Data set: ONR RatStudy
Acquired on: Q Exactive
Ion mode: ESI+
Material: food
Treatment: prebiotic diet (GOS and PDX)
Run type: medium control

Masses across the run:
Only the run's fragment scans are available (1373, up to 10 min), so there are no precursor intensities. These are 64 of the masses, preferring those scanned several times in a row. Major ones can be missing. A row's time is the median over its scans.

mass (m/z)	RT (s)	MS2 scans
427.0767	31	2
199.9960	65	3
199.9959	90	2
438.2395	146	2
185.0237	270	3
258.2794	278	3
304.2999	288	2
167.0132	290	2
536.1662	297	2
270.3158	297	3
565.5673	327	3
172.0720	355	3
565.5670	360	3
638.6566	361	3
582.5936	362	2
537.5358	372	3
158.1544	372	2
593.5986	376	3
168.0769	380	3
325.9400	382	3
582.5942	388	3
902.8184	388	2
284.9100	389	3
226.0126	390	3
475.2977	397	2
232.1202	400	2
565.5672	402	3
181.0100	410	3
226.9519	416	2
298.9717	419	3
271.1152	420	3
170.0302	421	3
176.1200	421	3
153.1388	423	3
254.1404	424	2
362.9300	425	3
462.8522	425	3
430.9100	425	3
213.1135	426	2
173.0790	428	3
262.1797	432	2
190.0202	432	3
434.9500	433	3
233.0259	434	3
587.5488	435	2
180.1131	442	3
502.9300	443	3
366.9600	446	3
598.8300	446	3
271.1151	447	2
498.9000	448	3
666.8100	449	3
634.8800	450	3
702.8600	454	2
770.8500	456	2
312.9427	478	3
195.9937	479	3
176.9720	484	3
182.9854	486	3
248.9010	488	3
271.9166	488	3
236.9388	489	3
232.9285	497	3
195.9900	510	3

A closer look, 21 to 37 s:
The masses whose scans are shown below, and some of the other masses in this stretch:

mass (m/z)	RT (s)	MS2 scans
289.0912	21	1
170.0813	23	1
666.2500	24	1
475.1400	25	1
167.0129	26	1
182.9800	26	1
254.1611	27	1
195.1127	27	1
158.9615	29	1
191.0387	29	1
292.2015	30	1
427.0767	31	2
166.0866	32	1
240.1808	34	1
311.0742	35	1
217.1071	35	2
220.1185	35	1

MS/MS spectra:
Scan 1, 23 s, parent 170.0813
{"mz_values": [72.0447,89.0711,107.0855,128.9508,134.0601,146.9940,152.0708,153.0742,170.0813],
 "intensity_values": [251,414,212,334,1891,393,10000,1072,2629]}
Tentatively pyridoxine, Cc1ncc(CO)c(CO)c1O (C8H11NO3, [M+H]+). Estimated probability 0.68.
Peak formulas, by exact mass: 134.0601 = C8H8NO+ (2 H2O lost) | 152.0708 = C8H10NO2+ (H2O lost) | 170.0813 = C8H12NO3+ (precursor)
Possible structures for C8H11NO3 [M+H]+ (probability): pyridoxine, Cc1ncc(CO)c(CO)c1O, p=0.68 | not listed, p=0.32

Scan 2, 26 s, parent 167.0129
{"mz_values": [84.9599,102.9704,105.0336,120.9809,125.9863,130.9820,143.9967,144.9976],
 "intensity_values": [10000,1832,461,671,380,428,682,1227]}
Likely inorganic or metal-containing ion. Estimated probability 0.80.

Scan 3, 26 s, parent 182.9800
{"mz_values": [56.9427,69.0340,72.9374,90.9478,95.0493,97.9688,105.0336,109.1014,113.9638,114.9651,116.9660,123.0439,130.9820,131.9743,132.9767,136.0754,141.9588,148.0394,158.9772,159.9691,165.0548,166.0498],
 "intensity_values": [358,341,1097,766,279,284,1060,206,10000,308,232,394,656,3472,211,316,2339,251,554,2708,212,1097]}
Likely inorganic or metal-containing ion. Estimated probability 0.80.

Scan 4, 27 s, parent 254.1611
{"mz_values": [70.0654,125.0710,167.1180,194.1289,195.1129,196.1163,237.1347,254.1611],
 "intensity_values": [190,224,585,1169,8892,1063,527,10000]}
Tentatively Verpacamide A, NC(N)=NCCCC1NC(=O)C2CCCN2C1=O or a related isomer (C11H19N5O2, [M+H]+). Estimated probability 0.60. Likely class: Carboxylic acids and derivatives.
Peak formulas, by exact mass: 167.1180 = C9H15N2O+ (C2H5N3O lost) | 194.1289 = C10H16N3O+ (CH4N2O lost) | 195.1129 = C10H15N2O2+ (CH5N3 lost) | 237.1347 = C11H17N4O2+ (NH3 lost) | 254.1611 = C11H20N5O2+ (precursor)

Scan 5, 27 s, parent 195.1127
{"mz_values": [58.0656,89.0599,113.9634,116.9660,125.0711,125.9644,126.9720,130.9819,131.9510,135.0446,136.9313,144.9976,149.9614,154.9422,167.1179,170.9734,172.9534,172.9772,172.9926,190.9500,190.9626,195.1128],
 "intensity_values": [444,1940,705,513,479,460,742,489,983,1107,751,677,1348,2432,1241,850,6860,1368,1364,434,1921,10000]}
Tentative composition C10H15N2O2+. A better scan would help confirm this.

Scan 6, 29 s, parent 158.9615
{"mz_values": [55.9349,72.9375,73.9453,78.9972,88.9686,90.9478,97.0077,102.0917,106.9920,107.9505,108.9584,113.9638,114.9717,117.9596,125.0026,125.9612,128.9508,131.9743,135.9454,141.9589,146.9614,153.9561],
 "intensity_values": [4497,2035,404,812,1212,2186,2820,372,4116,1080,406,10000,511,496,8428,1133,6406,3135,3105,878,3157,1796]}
Likely salt cluster ion. Estimated probability 0.80.

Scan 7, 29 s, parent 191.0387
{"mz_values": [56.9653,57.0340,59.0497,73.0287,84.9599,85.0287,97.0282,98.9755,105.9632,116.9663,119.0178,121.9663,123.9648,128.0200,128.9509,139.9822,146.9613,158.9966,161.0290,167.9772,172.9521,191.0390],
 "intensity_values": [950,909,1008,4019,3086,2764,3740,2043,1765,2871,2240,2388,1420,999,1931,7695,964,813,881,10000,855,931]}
By mass alone: 85.0287 C4H5O2+, 73.0287 C3H5O2+, 59.0497 C3H7O+, 57.0340 C3H5O+. No formula scored well. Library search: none.

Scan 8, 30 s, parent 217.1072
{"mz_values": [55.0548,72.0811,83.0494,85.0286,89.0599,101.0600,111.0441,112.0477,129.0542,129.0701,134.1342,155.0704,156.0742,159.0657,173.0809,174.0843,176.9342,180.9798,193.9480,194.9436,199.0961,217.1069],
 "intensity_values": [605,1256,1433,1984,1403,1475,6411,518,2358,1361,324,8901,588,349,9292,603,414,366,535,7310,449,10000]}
Tentatively Lactone G (AA-DEG), O=C1CCCCC(=O)OCCOCCO1 or a related isomer (C10H16O5, [M+H]+). Estimated probability 0.59.
Peak formulas, by exact mass: 55.0548 = C4H7+ | 83.0494 = C5H7O+ | 85.0286 = C4H5O2+ | 89.0599 = C4H9O2+ | 101.0600 = C5H9O2+ | 111.0441 = C6H7O2+ | 129.0542 = C6H9O3+ (C4H8O2 lost) | 155.0704 = C8H11O3+ (C2H6O2 lost) | 173.0809 = C8H13O4+ (C2H4O lost) | 199.0961 = C10H15O4+ (H2O lost) | 217.1069 = C10H17O5+ (precursor)
Possible structures for C10H16O5 [M+H]+ (probability): Lactone G (AA-DEG), O=C1CCCCC(=O)OCCOCCO1, p=0.38 | not listed, p=0.62

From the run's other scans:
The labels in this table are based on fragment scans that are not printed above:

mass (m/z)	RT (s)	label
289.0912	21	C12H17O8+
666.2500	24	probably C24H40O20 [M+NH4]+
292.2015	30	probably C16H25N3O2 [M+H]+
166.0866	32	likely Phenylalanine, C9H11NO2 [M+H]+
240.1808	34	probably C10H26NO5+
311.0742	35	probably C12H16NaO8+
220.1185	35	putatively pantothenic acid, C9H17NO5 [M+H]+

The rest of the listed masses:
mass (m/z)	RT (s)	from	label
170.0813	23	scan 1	tentatively pyridoxine, C8H11NO3 [M+H]+
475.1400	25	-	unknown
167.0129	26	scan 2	probably an inorganic or metal-containing ion
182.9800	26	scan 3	probably an inorganic or metal-containing ion
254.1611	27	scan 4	tentatively Verpacamide A or an isomer, C11H19N5O2 [M+H]+
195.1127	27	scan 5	tentatively C10H15N2O2+
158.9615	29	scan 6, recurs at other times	probably a salt cluster ion (perhaps background, or a peak's tail)
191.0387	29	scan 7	unknown
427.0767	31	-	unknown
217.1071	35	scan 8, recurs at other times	tentatively Lactone G (AA-DEG) or an isomer, C10H16O5 [M+H]+, usually a lab contaminant (perhaps background, or a peak's tail)